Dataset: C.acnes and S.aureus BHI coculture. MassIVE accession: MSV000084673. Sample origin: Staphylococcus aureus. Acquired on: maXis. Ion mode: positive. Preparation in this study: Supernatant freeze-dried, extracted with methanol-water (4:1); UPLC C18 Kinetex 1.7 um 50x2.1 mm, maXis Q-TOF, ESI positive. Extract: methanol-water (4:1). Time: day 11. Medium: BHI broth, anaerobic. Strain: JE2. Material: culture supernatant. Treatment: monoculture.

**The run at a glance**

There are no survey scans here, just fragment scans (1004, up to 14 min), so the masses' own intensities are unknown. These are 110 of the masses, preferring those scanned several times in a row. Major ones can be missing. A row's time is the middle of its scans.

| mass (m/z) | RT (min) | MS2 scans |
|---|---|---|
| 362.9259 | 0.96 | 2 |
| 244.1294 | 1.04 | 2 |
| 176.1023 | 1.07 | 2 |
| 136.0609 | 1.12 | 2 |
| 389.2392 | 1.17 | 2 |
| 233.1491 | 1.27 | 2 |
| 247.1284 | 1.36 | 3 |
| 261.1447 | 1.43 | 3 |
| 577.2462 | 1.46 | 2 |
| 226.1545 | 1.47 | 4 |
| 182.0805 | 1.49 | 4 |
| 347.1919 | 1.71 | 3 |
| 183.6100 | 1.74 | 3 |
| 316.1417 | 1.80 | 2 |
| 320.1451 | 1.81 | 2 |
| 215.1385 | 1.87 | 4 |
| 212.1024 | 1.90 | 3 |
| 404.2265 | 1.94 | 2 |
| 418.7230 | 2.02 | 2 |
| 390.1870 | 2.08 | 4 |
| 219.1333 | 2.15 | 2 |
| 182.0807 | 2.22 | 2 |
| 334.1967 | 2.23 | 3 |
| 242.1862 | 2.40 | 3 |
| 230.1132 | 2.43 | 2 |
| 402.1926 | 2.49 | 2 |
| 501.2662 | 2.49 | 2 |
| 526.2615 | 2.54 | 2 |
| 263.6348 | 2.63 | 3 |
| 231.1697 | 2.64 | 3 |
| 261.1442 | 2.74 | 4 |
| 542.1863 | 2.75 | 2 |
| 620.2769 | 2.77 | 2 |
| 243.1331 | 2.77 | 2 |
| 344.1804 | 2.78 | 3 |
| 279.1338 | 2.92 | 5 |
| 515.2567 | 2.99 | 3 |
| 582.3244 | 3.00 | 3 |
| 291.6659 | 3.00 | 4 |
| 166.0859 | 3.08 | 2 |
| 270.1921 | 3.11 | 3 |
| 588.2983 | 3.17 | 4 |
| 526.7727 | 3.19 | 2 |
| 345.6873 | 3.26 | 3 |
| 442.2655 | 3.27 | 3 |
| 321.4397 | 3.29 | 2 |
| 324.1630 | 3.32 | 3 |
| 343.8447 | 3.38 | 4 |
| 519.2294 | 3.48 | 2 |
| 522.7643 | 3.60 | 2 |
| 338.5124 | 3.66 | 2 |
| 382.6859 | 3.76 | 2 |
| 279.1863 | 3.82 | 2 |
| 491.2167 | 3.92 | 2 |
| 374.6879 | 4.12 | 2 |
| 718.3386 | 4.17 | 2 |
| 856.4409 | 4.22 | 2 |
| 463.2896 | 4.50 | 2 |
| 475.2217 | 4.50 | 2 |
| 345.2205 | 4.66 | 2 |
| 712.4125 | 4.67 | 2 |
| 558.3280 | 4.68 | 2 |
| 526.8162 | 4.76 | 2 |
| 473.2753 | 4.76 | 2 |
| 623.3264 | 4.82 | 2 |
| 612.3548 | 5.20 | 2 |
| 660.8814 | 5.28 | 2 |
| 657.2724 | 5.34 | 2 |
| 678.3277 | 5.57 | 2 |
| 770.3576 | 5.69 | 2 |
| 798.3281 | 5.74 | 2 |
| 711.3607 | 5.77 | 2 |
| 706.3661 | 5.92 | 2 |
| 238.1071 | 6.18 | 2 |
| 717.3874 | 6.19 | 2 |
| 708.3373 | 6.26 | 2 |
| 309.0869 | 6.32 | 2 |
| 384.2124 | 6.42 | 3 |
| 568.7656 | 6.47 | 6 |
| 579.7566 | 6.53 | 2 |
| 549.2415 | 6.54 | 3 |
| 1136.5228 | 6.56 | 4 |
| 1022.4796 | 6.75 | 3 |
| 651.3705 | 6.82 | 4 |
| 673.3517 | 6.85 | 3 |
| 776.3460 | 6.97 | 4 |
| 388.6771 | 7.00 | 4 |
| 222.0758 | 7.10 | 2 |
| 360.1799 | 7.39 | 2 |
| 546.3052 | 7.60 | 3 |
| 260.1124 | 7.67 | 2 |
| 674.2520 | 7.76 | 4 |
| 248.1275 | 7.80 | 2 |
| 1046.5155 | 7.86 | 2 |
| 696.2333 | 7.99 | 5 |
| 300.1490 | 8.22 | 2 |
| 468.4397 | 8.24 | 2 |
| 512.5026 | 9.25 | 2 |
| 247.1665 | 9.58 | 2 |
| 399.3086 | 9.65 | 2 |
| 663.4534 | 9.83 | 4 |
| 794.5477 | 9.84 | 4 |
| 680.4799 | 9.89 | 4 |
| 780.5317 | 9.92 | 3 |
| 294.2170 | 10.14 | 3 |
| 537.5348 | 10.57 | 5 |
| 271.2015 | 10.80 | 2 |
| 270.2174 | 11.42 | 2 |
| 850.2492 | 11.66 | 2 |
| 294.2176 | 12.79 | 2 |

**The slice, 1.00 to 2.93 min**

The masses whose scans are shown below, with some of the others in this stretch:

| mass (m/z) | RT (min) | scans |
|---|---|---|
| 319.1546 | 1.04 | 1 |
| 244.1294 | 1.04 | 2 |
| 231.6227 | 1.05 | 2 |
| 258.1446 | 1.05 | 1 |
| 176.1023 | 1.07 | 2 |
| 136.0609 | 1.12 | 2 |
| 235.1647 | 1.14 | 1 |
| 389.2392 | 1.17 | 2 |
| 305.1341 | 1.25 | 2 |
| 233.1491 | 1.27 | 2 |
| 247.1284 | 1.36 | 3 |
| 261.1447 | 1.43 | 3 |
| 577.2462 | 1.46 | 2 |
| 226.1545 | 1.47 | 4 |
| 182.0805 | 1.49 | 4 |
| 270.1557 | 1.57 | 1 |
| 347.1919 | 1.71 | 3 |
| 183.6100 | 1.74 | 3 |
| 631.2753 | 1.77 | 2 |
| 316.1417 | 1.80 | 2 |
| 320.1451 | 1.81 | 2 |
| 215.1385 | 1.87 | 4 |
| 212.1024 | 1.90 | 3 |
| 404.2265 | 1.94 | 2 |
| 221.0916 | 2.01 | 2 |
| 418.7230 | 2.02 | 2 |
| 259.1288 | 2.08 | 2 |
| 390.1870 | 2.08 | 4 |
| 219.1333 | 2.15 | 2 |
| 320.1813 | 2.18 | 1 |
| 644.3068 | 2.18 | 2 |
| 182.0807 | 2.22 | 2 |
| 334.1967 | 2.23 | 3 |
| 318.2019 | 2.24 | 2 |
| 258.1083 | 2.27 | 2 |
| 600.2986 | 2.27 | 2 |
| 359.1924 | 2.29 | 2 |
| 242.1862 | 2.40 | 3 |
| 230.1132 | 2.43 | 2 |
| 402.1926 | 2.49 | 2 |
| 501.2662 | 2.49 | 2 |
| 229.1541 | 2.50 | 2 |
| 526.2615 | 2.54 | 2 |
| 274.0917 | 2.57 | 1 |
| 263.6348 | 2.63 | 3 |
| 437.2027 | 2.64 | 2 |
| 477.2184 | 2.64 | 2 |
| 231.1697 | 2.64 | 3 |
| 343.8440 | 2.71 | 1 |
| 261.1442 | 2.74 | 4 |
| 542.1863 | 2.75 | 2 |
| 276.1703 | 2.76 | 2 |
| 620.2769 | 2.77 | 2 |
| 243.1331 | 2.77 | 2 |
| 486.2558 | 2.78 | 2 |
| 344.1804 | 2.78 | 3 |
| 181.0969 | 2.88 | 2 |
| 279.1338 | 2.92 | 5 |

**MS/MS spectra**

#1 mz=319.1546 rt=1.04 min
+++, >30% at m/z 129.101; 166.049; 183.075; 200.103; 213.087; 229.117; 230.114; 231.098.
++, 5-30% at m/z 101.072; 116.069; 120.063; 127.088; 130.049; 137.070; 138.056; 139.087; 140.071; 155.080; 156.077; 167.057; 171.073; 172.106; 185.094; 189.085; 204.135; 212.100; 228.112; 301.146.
Fragments with one fitting formula: 137.070 C7H9N2O+, 116.069 C5H10NO2+.

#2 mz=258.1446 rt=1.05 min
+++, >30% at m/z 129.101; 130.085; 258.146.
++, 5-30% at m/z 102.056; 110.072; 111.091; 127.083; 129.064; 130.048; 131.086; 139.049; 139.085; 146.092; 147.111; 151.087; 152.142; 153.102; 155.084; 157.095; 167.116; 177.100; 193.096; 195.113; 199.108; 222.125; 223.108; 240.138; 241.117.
The ion is C11H20N3O4+. Estimated probability 0.91. Likely class: Carboxylic acids and derivatives.
Candidates for C11H19N3O4 [M+H]+, with the chance of each: PyroGlu-Lys, NCCCCC(NC(=O)C1CCC(=O)N1)C(=O)O: 23% | none of these: 77%
Peak formulas, by exact mass: 111.091: C6H11N2+ | 129.101: C6H13N2O+ | 130.085: C6H12NO2+ | 139.049: C6H7N2O2+ | 139.085: C7H11N2O+ | 146.092: C5H12N3O2+ | 147.111: C6H15N2O2+ | 151.087: C8H11N2O+ | 153.102: C8H13N2O+ | 157.095: C7H13N2O2+ | 167.116: C9H15N2O+ (loss of C2H5NO3) | 177.100: C10H13N2O+ | 193.096: C10H13N2O2+ | 199.108: C9H15N2O3+ (loss of C2H5NO) | 241.117: C11H17N2O4+ (loss of NH3) | 258.146: precursor

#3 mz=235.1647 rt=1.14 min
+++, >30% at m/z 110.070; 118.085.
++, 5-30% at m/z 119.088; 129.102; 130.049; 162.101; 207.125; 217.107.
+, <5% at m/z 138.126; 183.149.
The ion is C10H23N2O4+. Estimated probability 0.96.
Peak formulas, by exact mass: 118.085: C5H12NO2+ | 129.102: C6H13N2O+ | 138.126: C9H16N+

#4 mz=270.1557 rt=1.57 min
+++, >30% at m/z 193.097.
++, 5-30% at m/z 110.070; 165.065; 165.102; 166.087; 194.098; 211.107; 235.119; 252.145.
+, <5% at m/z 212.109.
Likely formula C11H19N5O3 ([M+H]+, ion C11H20N5O3+). Estimated probability 0.75.
Peak formulas, by exact mass: 165.065: C8H9N2O2+ | 165.102: C9H13N2O+ | 193.097: C10H13N2O2+ (loss of CH7N3O) | 211.107: C10H15N2O3+ (loss of CH5N3) | 235.119: C11H15N4O2+ (loss of H2O + NH3) | 252.145: C11H18N5O2+ (loss of H2O)

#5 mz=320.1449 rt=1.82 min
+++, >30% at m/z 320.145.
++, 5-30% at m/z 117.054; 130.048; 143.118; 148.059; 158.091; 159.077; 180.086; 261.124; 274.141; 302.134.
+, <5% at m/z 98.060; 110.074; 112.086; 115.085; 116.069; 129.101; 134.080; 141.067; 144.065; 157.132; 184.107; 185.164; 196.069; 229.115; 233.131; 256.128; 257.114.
Best formula C12H21N3O7 as [M+H]+; not identified further.
Peak formulas, by exact mass: 98.060: C5H8NO+ | 112.086: C5H10N3+ | 117.054: C5H9O3+ | 129.101: C6H13N2O+ | 130.048: C5H8NO3+ | 134.080: C5H12NO3+ | 143.118: C7H15N2O+ | 144.065: C6H10NO3+ | 157.132: C8H17N2O+ | 158.091: C6H12N3O2+ | 180.086: C6H14NO5+ | 184.107: C8H14N3O2+ | 185.164: C10H21N2O+ | 256.128: C11H18N3O4+ (loss of CH2O2 + H2O) | 302.134: C12H20N3O6+ (loss of H2O) | 320.145: precursor

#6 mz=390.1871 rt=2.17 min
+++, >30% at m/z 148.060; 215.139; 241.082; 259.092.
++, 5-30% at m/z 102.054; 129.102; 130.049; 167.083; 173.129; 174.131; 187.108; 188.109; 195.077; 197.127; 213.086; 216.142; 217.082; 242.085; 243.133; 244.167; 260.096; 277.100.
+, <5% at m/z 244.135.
Likely formula C16H27N3O8 ([M+H]+, ion C16H28N3O8+). Estimated probability 1.00.
Candidates for C16H27N3O8 [M+H]+, with the chance of each: Ile-Glu-Glu, CCC(C)C(N)C(=O)NC(CCC(=O)O)C(=O)NC(CCC(=O)O)C(=O)O: 8% | Leu-Glu-Glu, CC(C)CC(N)C(=O)NC(CCC(=O)O)C(=O)NC(CCC(=O)O)C(=O)O: 8% | none of these: 84%
Peak formulas, by exact mass: 102.054: C4H8NO2+ | 129.102: C6H13N2O+ | 130.049: C5H8NO3+ | 148.060: C5H10NO4+ | 173.129: C8H17N2O2+ | 197.127: C10H17N2O2+ | 213.086: C9H13N2O4+ | 215.139: C10H19N2O3+ | 217.082: C8H13N2O5+ | 241.082: C10H13N2O5+ | 243.133: C11H19N2O4+ | 259.092: C10H15N2O6+

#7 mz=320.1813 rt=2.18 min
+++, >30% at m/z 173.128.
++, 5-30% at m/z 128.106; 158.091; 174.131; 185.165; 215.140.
Likely formula C13H25N3O6 ([M+H]+, ion C13H26N3O6+). Estimated probability 0.98.
Peak formulas, by exact mass: 128.106: C7H14NO+ | 158.091: C6H12N3O2+ | 173.128: C8H17N2O2+ | 185.165: C10H21N2O+

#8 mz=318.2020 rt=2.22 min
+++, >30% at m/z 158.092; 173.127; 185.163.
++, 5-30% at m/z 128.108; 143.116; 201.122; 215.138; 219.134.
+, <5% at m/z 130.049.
Likely formula C14H27N3O5 ([M+H]+, ion C14H28N3O5+). Estimated probability 0.98.
Peak formulas, by exact mass: 130.049: C5H8NO3+ | 158.092: C6H12N3O2+ | 173.127: C8H17N2O2+ | 185.163: C10H21N2O+ | 201.122: C9H17N2O3+ | 215.138: C10H19N2O3+

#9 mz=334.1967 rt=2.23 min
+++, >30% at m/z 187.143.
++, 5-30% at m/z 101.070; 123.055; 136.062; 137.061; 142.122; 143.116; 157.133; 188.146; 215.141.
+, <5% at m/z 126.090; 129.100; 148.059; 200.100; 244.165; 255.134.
Likely formula C14H27N3O6 ([M+H]+, ion C14H28N3O6+). Estimated probability 0.91.
Peak formulas, by exact mass: 101.070: C4H9N2O+ | 123.055: C6H7N2O+ | 126.090: C7H12NO+ | 136.062: C7H8N2O+• | 142.122: C8H16NO+ | 157.133: C8H17N2O+ | 187.143: C9H19N2O2+ | 244.165: C11H22N3O3+ (loss of C3H6O3) | 255.134: C12H19N2O4+

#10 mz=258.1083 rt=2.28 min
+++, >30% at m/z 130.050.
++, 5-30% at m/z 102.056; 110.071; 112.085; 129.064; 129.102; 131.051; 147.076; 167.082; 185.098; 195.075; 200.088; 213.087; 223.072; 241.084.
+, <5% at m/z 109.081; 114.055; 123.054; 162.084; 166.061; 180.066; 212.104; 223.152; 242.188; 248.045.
The ion is C10H16N3O5+. Estimated probability 0.98. Likely class: Carboxylic acids and derivatives.
Peak formulas, by exact mass: 110.071: C5H8N3+ | 123.054: C6H7N2O+ | 129.102: C6H13N2O+ | 130.050: C5H8NO3+ | 147.076: C5H11N2O3+ | 167.082: C8H11N2O2+ (loss of C2H5NO3) | 195.075: C9H11N2O3+ (loss of CH5NO2)

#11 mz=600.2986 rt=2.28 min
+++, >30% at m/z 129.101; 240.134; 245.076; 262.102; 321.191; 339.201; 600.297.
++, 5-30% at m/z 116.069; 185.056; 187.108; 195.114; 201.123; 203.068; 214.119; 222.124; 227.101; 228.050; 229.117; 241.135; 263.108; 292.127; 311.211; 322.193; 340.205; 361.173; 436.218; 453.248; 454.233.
Likely formula C25H41N7O10 ([M+H]+, ion C25H42N7O10+). Estimated probability 0.98. Likely class: Peptidomimetics.
Candidates for C25H41N7O10 [M+H]+, with the chance of each: CC(C)C(NC(=O)C(CCCCN)NC(=O)C1CCC(=O)N1)C(=O)NC(CC(N)=O)C(=O)NC(CCC(=O)O)C(=O)O (in silico): 15% | none of these: 85%
Peak formulas, by exact mass: 129.101: C6H13N2O+ | 185.056: C8H5N6+ | 201.123: C9H17N2O3+ | 203.068: C10H9N3O2+• | 222.124: C13H18O3+• | 227.101: C10H15N2O4+ | 229.117: C10H17N2O4+ | 240.134: C11H18N3O3+ | 245.076: C9H13N2O6+ | 262.102: C9H16N3O6+ | 292.127: C14H18N3O4+ | 311.211: C20H27N2O+ | 321.191: C16H25N4O3+ | 361.173: C19H25N2O5+ | 436.218: C20H30N5O6+ | 600.297: precursor

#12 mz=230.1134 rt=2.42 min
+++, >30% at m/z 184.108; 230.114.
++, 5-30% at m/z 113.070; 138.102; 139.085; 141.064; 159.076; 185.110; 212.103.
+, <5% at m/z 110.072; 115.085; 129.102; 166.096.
Likely formula C9H15N3O4 ([M+H]+, ion C9H16N3O4+). Estimated probability 0.94. Likely class: Carboxylic acids and derivatives.
Peak formulas, by exact mass: 113.070: C5H9N2O+ | 115.085: C5H11N2O+ | 129.102: C6H13N2O+ | 138.102: C7H12N3+ (loss of C2H4O4) | 139.085: C7H11N2O+ (loss of C2H5NO3) | 159.076: C6H11N2O3+ (loss of C3H5NO) | 166.096: C8H12N3O+ (loss of CH2O2 + H2O) | 184.108: C8H14N3O2+ (loss of CH2O2) | 212.103: C9H14N3O3+ (loss of H2O) | 230.114: precursor

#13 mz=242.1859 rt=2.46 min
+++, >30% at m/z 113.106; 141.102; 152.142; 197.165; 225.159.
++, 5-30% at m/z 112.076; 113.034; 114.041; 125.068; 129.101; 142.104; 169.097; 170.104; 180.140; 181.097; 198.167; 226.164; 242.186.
Likely formula C12H23N3O2 ([M+H]+, ion C12H24N3O2+). Estimated probability 0.85.
Candidates for C12H23N3O2 [M+H]+, with the chance of each: 3-(4-aminobutyl)-6-(2-methylpropyl)piperazine-2,5-dione, CC(C)CC1NC(=O)C(CCCCN)NC1=O: 25% | 3-(4-aminobutyl)-6-[(2S)-butan-2-yl]piperazine-2,5-dione, CCC(C)C1NC(=O)C(CCCCN)NC1=O (in silico): 6% | none of these: 69%
Peak formulas, by exact mass: 112.076: C6H10NO+ | 113.034: C4H5N2O2+ | 113.106: C6H13N2+ | 129.101: C6H13N2O+ | 141.102: C7H13N2O+ | 152.142: C10H18N+ (loss of C2H6N2O2) | 169.097: C8H13N2O2+ (loss of C4H11N) | 197.165: C11H21N2O+ (loss of CH3NO) | 225.159: C12H21N2O2+ (loss of NH3) | 242.186: precursor

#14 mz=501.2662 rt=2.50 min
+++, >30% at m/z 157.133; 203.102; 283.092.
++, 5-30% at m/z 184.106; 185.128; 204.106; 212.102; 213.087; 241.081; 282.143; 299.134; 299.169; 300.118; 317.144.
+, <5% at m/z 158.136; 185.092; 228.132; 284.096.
Likely formula C21H36N6O8 ([M+H]+, ion C21H37N6O8+). Estimated probability 0.99. Likely class: Polypeptides.
Candidates for C21H36N6O8 [M+H]+, with the chance of each: CC(C)CC(NC(=O)C(C)N)C(=O)NC(CC(N)=O)C(=O)N1CCCC1C(=O)NC(CO)C(=O)O (in silico): 7% | CCC(C)C(NC(=O)C(C)N)C(=O)NC(CC(N)=O)C(=O)N1CCCC1C(=O)NC(CO)C(=O)O (in silico): 4% | none of these: 89%
Peak formulas, by exact mass: 157.133: C8H17N2O+ | 184.106: C8H14N3O2+ | 185.092: C8H13N2O3+ | 185.128: C9H17N2O2+ | 203.102: C8H15N2O4+ | 212.102: C9H14N3O3+ | 282.143: C13H20N3O4+ | 283.092: C12H15N2O6+ | 299.134: C12H19N4O5+ | 300.118: C12H18N3O6+ | 317.144: C12H21N4O6+

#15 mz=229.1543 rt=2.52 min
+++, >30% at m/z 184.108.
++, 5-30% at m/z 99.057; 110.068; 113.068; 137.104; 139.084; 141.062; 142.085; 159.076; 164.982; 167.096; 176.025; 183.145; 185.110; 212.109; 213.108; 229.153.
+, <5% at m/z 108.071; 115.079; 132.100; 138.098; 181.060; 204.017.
The ion is C11H21N2O3+. May be an in-source fragment. Estimated probability 0.96.
Peak formulas, by exact mass: 142.085: C7H12NO2+ (loss of C4H9NO) | 159.076: C6H11N2O3+ (loss of C5H10) | 229.153: precursor

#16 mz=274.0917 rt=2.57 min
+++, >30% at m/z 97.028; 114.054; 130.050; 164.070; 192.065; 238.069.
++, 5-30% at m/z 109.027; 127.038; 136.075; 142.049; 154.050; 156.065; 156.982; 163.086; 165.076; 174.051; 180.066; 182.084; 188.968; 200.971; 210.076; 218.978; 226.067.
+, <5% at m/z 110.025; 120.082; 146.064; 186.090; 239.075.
Ion formula probably C11H16NO7+. Estimated probability 0.80.
Peak formulas, by exact mass: 97.028: C5H5O2+ | 109.027: C6H5O2+ | 114.054: C5H8NO2+ | 127.038: C6H7O3+ | 130.050: C5H8NO3+ | 136.075: C8H10NO+ | 142.049: C6H8NO3+ | 154.050: C7H8NO3+ | 156.065: C7H10NO3+ | 164.070: C9H10NO2+ | 192.065: C10H10NO3+ | 210.076: C10H12NO4+ (loss of CH2O2 + H2O) | 238.069: C11H12NO5+ (loss of 2 H2O)

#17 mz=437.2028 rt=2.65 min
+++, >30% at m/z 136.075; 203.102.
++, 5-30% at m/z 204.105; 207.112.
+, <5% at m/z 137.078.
Likely formula C20H28N4O7 ([M+H]+, ion C20H29N4O7+). Estimated probability 0.95.
Candidates for C20H28N4O7 [M+H]+, with the chance of each: CC(N)C(=O)NC(Cc1ccc(O)cc1)C(=O)N1CCCC1C(=O)NC(CO)C(=O)O (in silico): 21% | none of these: 79%
Peak formulas, by exact mass: 136.075: C8H10NO+ | 203.102: C8H15N2O4+ | 207.112: C11H15N2O2+

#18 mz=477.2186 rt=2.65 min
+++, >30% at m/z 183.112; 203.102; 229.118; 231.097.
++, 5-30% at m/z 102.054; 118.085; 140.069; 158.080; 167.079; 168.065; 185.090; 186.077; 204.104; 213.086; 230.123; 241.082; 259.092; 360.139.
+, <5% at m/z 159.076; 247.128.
Likely formula C19H32N4O10 ([M+H]+, ion C19H33N4O10+). Estimated probability 0.99. Likely class: Polypeptides.
Candidates for C19H32N4O10 [M+H]+, with the chance of each: CC(C)C(NC(=O)C(CCC(=O)O)NC(=O)C(CCC(=O)O)NC(=O)C(N)C(C)O)C(=O)O (in silico): 14% | none of these: 86%
Peak formulas, by exact mass: 102.054: C4H8NO2+ | 118.085: C5H12NO2+ | 140.069: C7H10NO2+ | 158.080: C7H12NO3+ | 159.076: C6H11N2O3+ | 168.065: C8H10NO3+ | 183.112: C9H15N2O2+ | 203.102: C8H15N2O4+ | 213.086: C9H13N2O4+ | 229.118: C10H17N2O4+ | 231.097: C9H15N2O5+ | 241.082: C10H13N2O5+ | 247.128: C10H19N2O5+ | 259.092: C10H15N2O6+ | 360.139: C14H22N3O8+

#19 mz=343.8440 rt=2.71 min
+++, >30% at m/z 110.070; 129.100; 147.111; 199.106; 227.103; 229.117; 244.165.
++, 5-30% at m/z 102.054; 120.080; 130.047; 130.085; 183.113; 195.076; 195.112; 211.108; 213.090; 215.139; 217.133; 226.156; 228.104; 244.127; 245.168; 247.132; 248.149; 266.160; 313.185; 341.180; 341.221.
Fragments with one fitting formula: 120.080 C8H10N+, 110.070 C5H8N3+, 102.054 C4H8NO2+.

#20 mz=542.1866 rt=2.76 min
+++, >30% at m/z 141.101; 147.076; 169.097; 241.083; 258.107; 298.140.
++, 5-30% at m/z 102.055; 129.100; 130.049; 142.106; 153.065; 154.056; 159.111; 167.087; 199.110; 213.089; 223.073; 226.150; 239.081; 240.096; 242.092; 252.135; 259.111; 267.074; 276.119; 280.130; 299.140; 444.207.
Likely formula C18H32N5O12P ([M+H]+, ion C18H33N5O12P+). Estimated probability 0.96. Likely class: Polypeptides.
Peak formulas, by exact mass: 102.055: C4H8NO2+ | 130.049: C5H8NO3+ | 141.101: C7H13N2O+ | 147.076: C5H11N2O3+ | 153.065: C7H9N2O2+ | 226.150: C6H20N5O4+ | 239.081: C14H11N2O2+ | 240.096: C10H14N3O4+ | 242.092: C13H12N3O2+ | 258.107: C10H16N3O5+ | 267.074: C8H16N2O6P+ | 276.119: C8H23NO7P+ | 298.140: C11H25NO6P+ | 444.207: C18H30N5O8+ (loss of H3PO4)

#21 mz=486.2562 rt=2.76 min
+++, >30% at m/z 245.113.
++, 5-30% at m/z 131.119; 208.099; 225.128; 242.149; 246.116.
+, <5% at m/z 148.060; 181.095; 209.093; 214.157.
The ion is C21H36N5O8+. Estimated probability 1.00.
Peak formulas, by exact mass: 148.060: C5H10NO4+ | 208.099: C14H12N2+• | 242.149: C11H20N3O3+ | 245.113: C10H17N2O5+

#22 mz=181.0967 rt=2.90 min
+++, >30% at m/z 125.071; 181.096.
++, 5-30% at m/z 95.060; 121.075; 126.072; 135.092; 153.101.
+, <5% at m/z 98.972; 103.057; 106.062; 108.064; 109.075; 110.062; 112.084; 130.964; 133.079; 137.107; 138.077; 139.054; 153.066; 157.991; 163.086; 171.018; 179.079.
The ion is C9H13N2O2+. Estimated probability 0.99.
Peak formulas, by exact mass: 95.060: C5H7N2+ (loss of C4H6O2) | 109.075: C6H9N2+ (loss of C3H4O2) | 121.075: C7H9N2+ (loss of C2H4O2) | 125.071: C6H9N2O+ (loss of C3H4O) | 135.092: C8H11N2+ (loss of CH2O2) | 137.107: C8H13N2+ (loss of CO2) | 153.066: C7H9N2O2+ (loss of C2H4) | 153.101: C8H13N2O+ (loss of CO) | 163.086: C9H11N2O+ (loss of H2O) | 181.096: precursor

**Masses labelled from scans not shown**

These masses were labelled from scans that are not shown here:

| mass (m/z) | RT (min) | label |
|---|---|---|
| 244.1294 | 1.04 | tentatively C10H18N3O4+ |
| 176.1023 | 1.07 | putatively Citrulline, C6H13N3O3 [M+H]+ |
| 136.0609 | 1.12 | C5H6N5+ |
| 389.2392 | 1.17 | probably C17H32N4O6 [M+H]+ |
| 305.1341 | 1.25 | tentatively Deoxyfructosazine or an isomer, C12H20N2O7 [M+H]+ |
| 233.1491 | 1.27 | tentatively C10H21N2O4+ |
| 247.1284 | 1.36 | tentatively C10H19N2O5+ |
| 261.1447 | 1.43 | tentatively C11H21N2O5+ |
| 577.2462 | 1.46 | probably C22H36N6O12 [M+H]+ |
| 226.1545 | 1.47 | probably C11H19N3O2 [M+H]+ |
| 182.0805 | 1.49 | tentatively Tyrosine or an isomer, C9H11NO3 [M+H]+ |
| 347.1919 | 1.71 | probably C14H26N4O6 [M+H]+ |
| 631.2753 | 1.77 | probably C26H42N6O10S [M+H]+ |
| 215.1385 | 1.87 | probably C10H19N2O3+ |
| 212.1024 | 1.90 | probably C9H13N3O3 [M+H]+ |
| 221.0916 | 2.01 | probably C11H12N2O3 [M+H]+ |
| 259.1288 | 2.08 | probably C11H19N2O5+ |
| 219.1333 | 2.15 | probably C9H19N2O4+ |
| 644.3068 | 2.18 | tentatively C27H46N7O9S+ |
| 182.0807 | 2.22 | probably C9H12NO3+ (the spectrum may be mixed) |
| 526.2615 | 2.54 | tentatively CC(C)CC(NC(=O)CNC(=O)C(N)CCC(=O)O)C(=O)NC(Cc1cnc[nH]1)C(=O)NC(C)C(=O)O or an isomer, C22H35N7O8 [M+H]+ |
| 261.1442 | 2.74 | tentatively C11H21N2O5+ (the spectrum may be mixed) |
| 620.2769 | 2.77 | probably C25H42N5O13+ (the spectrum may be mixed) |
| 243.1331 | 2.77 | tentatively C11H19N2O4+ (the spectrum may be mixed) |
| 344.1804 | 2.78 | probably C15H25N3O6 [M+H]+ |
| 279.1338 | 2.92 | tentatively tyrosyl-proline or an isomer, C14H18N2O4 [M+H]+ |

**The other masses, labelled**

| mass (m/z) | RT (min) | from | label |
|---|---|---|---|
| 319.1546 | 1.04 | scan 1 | unknown |
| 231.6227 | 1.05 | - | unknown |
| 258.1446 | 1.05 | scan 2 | C11H20N3O4+ |
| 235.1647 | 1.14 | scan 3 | C10H23N2O4+ |
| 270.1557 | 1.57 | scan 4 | probably C11H19N5O3 [M+H]+ |
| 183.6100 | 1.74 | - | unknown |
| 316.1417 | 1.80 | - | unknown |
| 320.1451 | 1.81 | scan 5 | probably C12H21N3O7 [M+H]+ |
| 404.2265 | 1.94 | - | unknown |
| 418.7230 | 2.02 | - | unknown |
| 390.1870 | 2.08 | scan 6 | probably C16H27N3O8 [M+H]+ |
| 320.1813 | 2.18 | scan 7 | probably C13H25N3O6 [M+H]+ |
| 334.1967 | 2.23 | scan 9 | probably C14H27N3O6 [M+H]+ |
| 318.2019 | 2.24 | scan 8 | probably C14H27N3O5 [M+H]+ |
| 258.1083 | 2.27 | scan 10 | C10H16N3O5+ |
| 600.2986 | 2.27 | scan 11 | probably C25H41N7O10 [M+H]+ |
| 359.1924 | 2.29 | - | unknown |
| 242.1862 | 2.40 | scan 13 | probably C12H23N3O2 [M+H]+ |
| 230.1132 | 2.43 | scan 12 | probably C9H15N3O4 [M+H]+ |
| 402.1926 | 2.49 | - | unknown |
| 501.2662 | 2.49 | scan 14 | probably C21H36N6O8 [M+H]+ |
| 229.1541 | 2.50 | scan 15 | probably C11H21N2O3+ |
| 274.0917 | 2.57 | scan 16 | tentatively C11H16NO7+ |
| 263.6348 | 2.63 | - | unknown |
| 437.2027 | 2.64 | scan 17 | probably C20H28N4O7 [M+H]+ |
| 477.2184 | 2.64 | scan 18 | probably C19H32N4O10 [M+H]+ |
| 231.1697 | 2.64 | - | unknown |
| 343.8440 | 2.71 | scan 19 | unknown |
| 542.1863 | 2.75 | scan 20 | probably C18H32N5O12P [M+H]+ |
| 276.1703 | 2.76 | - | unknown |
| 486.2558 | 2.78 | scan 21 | C21H36N5O8+ |
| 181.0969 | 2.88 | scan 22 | C9H13N2O2+ |